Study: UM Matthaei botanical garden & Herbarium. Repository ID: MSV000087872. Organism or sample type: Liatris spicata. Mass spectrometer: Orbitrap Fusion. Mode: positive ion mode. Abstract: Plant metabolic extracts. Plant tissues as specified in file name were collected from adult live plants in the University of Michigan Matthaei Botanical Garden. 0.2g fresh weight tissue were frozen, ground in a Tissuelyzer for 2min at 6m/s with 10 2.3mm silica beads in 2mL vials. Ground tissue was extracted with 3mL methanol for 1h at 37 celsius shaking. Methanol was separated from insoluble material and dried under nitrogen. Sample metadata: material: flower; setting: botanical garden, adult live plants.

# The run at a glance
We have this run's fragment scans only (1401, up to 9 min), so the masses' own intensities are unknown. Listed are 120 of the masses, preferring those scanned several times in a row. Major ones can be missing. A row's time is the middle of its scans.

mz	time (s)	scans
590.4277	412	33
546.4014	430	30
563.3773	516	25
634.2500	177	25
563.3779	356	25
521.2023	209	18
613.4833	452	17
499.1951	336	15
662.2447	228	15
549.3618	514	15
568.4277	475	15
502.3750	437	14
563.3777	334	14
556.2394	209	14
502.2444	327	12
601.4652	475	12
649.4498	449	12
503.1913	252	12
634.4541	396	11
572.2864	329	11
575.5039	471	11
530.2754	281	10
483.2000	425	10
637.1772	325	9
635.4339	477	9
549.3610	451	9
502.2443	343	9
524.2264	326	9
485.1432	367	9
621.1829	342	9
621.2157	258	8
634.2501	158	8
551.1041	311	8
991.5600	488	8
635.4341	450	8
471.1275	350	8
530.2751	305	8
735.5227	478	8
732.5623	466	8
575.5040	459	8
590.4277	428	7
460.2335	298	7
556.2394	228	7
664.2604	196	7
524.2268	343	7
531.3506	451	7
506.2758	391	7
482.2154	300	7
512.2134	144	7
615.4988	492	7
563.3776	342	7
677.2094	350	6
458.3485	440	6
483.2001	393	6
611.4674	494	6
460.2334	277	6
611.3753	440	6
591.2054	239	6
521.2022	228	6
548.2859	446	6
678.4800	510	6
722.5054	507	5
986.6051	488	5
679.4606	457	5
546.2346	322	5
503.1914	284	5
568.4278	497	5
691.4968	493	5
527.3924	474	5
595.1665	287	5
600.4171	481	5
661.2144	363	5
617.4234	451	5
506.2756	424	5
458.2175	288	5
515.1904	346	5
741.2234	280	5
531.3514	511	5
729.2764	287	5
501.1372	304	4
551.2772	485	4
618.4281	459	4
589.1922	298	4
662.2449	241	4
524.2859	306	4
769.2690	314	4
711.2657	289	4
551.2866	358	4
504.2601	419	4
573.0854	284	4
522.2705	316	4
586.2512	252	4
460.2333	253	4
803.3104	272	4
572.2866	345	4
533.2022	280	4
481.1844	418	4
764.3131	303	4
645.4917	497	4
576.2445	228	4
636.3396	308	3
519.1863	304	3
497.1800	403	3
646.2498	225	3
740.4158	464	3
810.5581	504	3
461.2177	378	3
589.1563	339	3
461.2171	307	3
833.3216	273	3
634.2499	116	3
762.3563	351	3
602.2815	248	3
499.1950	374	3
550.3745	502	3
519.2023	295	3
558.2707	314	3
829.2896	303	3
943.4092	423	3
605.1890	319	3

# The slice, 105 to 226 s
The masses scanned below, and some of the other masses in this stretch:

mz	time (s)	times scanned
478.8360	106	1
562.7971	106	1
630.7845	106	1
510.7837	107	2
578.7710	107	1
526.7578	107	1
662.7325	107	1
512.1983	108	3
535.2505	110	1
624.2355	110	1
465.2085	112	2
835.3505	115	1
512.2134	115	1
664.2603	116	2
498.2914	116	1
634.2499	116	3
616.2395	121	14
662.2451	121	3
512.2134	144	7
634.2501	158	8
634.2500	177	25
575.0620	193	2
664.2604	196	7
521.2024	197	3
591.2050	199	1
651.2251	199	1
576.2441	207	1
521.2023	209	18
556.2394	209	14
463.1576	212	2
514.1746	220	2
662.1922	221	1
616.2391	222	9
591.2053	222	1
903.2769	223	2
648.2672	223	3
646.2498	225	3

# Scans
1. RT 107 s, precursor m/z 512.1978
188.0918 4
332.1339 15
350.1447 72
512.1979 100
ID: Ion formula C20H34NO14+; adduct and structure open.
Peak assignments: 512.1979 C20H34NO14+ (precursor); 350.1447 C14H24NO9+; 332.1339 C14H22NO8+; 188.0918 C8H14NO4+

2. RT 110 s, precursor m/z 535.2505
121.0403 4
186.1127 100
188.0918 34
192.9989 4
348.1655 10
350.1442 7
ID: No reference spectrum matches. Ranked ion formulas (unconfirmed): C23H39N2O12+, score 0.54. Assuming C23H39N2O12+: assigned product ions: 350.1442 C14H24NO9+, 348.1655 C15H26NO8+, 192.9989 C5H5O8+, 188.0918 C8H14NO4+, 186.1127 C9H16NO3+.

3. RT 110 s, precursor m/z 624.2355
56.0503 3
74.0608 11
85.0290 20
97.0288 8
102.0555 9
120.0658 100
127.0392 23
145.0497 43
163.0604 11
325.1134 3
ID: Tentative composition C22H42NO19+. This ion alone may not settle the call.
Peak assignments: 163.0604 C6H11O5+; 145.0497 C6H9O4+; 127.0392 C6H7O3+; 120.0658 C4H10NO3+; 102.0555 C4H8NO2+; 97.0288 C5H5O2+; 85.0290 C4H5O2+; 74.0608 C3H8NO+

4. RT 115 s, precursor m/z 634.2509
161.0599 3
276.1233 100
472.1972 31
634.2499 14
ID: Tentative composition C31H40NO13+. A better scan would help confirm this.
Peak assignments: 634.2499 C31H40NO13+ (precursor); 472.1972 C25H30NO8+; 276.1233 C15H18NO4+

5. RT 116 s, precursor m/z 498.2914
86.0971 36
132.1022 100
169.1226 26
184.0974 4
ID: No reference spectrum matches. Ranked ion formulas (unconfirmed): C22H44NO11+, score 0.85. Assuming C22H44NO11+: peaks explained: 184.0974 C9H14NO3+, 169.1226 C10H17O2+.

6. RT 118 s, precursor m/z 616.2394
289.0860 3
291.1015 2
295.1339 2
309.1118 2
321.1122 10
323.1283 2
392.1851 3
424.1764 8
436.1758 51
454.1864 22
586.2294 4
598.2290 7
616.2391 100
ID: Tentative composition C31H38NO12+.
Peak assignments: 616.2391 C31H38NO12+ (precursor); 598.2290 C31H36NO11+; 586.2294 C30H36NO11+; 454.1864 C25H28NO7+; 436.1758 C25H26NO6+; 424.1764 C24H26NO6+; 392.1851 C24H26NO4+; 321.1122 C20H17O4+; 291.1015 C19H15O3+; 289.0860 C19H13O3+

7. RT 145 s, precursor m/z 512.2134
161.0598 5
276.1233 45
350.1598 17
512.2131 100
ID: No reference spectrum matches. Ranked ion formulas (unconfirmed): C24H34NO11+, score 0.81. Assuming C24H34NO11+: fragments: 350.1598 C18H24NO6+, 276.1233 C15H18NO4+, 161.0598 C10H9O2+. Mass differences fit C6H10O5 to 350.1598.

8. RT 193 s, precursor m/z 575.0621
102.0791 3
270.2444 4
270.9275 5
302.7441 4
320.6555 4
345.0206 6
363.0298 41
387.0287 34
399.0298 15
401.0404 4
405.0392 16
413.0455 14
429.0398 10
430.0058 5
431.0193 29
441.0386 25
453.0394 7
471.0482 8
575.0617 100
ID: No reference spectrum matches. Ranked ion formulas (unconfirmed): C20H19N2O18+, score 0.10. Mass differences fit C6H8O6 to 399.0298.

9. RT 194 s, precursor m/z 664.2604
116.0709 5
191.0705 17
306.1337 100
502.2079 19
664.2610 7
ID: Tentative composition C32H42NO14+.
Peak assignments: 664.2610 C32H42NO14+ (precursor); 502.2079 C26H32NO9+; 306.1337 C16H20NO5+; 191.0705 C11H11O3+; 116.0709 C5H10NO2+

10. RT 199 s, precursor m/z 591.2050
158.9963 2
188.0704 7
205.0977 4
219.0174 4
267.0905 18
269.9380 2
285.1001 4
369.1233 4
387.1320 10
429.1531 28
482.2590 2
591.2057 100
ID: Tentative composition C27H36NaO13+. A better scan would help confirm this.

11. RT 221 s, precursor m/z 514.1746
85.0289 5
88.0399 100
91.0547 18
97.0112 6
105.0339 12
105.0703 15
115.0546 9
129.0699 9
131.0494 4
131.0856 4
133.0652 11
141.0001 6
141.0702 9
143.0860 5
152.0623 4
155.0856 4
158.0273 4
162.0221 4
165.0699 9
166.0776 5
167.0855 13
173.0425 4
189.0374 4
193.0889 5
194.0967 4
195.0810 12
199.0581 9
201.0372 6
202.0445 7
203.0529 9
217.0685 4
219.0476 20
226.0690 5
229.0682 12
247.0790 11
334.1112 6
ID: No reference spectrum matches. Ranked ion formulas (unconfirmed): C23H32NO10S+, score 0.17. Low-mass fragments fit 141.0702 C11H9+, 129.0699 C10H9+, 115.0546 C9H7+, 105.0703 C8H9+, 91.0547 C7H7+, 88.0399 C3H6NO2+, 85.0289 C4H5O2+.

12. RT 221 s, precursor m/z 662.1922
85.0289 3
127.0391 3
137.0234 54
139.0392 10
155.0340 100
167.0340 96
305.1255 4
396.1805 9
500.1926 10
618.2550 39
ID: Ion C27H36NO18+, likely [M+NH4]+ of C27H32O18; structure open.
Peak assignments: 396.1805 C23H26NO5+; 167.0340 C8H7O4+; 155.0340 C7H7O4+; 139.0392 C7H7O3+; 137.0234 C7H5O3+

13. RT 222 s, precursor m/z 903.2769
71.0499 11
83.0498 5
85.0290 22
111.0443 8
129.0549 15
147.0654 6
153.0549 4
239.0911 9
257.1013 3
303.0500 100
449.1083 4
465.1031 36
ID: [M+H]+ of C39H50O24: CC1OC(OCC2OC(Oc3c(-c4ccc(O)cc4)oc4cc(OC5OC(CO)C(O)C(O)C5OC5OC(C)C(O)C(O)C5O)cc(O)c4c3=O)C(O)C(O)C2O)C(O)C(O)C1O, or an isomer much like it.
Peak assignments: 465.1031 C21H21O12+; 449.1083 C21H21O11+; 303.0500 C15H11O7+; 239.0911 C12H15O5+; 147.0654 C6H11O4+; 129.0549 C6H9O3+; 111.0443 C6H7O2+; 85.0290 C4H5O2+; 83.0498 C5H7O+; 71.0499 C4H7O+

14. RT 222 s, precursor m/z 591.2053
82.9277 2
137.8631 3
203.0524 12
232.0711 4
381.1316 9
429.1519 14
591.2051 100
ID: Ion C27H36NaO13+, likely [M+Na]+ of C27H36O13; structure open.
Candidates for C27H36O13 [M+Na]+, with the chance of each: Guaiacylglycerol beta-sinapyl ether 7-O-glucoside, COc1cc(C(OC2OC(CO)C(O)C(O)C2O)C(CO)Oc2c(OC)cc(C=CCO)cc2OC)ccc1O, p=0.21; Citrusin B, COc1cc(C(O)C(CO)Oc2c(OC)cc(C=CCO)cc2OC)ccc1OC1OC(CO)C(O)C(O)C1O, p=0.07; COc1cc(C=CCO)ccc1OC(CO)C(OC1OC(CO)C(O)C(O)C1O)c1cc(OC)c(O)c(OC)c1, p=0.04; not listed, p=0.68
Peak assignments: 591.2051 C27H36NaO13+ (precursor); 429.1519 C21H26NaO8+; 381.1316 C20H22NaO6+; 232.0711 C11H13NaO4+•; 203.0524 C6H12NaO6+

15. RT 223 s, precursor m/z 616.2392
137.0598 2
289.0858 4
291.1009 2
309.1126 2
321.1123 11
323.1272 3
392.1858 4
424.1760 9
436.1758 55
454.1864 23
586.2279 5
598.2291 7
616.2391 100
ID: Tentative composition C31H38NO12+.
Peak assignments: 616.2391 C31H38NO12+ (precursor); 598.2291 C31H36NO11+; 586.2279 C30H36NO11+; 454.1864 C25H28NO7+; 436.1758 C25H26NO6+; 424.1760 C24H26NO6+; 392.1858 C24H26NO4+; 323.1272 C20H19O4+; 321.1123 C20H17O4+; 291.1009 C19H15O3+; 289.0858 C19H13O3+

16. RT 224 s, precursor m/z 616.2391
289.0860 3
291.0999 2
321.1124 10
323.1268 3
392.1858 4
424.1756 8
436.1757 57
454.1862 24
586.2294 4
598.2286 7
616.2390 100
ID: Tentative composition C31H38NO12+.
Peak assignments: 616.2390 C31H38NO12+ (precursor); 598.2286 C31H36NO11+; 586.2294 C30H36NO11+; 454.1862 C25H28NO7+; 436.1757 C25H26NO6+; 424.1756 C24H26NO6+; 392.1858 C24H26NO4+; 323.1268 C20H19O4+; 321.1124 C20H17O4+; 289.0860 C19H13O3+

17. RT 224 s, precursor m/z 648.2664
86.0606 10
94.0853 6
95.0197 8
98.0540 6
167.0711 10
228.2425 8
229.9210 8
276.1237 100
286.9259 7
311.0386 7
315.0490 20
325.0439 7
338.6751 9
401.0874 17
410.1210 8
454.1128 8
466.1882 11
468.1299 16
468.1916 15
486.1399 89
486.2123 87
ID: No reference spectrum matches. No formula scored well. Mass differences fit C6H10O5 to 486.2123. Low-mass fragments fit 167.0711 C9H11O3+, 86.0606 C4H8NO+.

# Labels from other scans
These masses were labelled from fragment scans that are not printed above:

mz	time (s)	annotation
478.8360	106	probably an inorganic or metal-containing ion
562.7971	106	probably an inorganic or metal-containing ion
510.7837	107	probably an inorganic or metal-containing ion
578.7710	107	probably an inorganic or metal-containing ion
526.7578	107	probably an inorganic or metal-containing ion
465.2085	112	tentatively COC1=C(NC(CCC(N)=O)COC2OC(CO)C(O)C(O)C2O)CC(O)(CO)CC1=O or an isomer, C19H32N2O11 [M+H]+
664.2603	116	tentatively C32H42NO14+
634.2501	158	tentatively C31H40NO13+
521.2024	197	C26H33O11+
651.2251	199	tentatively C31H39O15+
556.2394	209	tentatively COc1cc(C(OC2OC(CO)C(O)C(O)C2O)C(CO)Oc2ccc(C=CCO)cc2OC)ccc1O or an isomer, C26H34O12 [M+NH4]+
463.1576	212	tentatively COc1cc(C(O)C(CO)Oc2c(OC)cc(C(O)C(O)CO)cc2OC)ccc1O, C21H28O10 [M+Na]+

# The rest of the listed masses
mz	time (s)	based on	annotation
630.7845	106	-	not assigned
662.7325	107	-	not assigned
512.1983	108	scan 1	C20H34NO14+
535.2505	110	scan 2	not assigned
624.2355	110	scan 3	tentatively C22H42NO19+
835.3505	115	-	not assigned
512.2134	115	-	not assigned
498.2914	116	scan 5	not assigned
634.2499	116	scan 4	tentatively C31H40NO13+
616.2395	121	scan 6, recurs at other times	tentatively C31H38NO12+ (perhaps background, or a peak's tail)
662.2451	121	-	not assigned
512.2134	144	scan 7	not assigned
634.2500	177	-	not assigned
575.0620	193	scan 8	not assigned
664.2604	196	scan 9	tentatively C32H42NO14+
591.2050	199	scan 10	tentatively C27H36NaO13+
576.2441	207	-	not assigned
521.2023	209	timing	probably [M+H-H2O]+ of the molecule that gives 556.2394 (C26H34O12)
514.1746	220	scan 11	not assigned
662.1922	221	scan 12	probably C27H32O18 [M+NH4]+
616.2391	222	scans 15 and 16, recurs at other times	tentatively C31H38NO12+ (perhaps background, or a peak's tail)
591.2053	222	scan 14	probably C27H36O13 [M+Na]+
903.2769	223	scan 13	CC1OC(OCC2OC(Oc3c(-c4ccc(O)cc4)oc4cc(OC5OC(CO)C(O)C(O)C5OC5OC(C)C(O)C(O)C5O)cc(O)c4c3=O)C(O)C(O)C2O)C(O)C(O)C1O or an isomer, C39H50O24 [M+H]+
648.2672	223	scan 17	not assigned
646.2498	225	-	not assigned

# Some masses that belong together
- At 209 s, 2 masses probably come from one molecule, tentatively COc1cc(C(OC2OC(CO)C(O)C(O)C2O)C(CO)Oc2ccc(C=CCO)cc2OC)ccc1O or an isomer (C26H34O12): 556.2394 [M+NH4]+ and 521.2023 [M+H-H2O]+.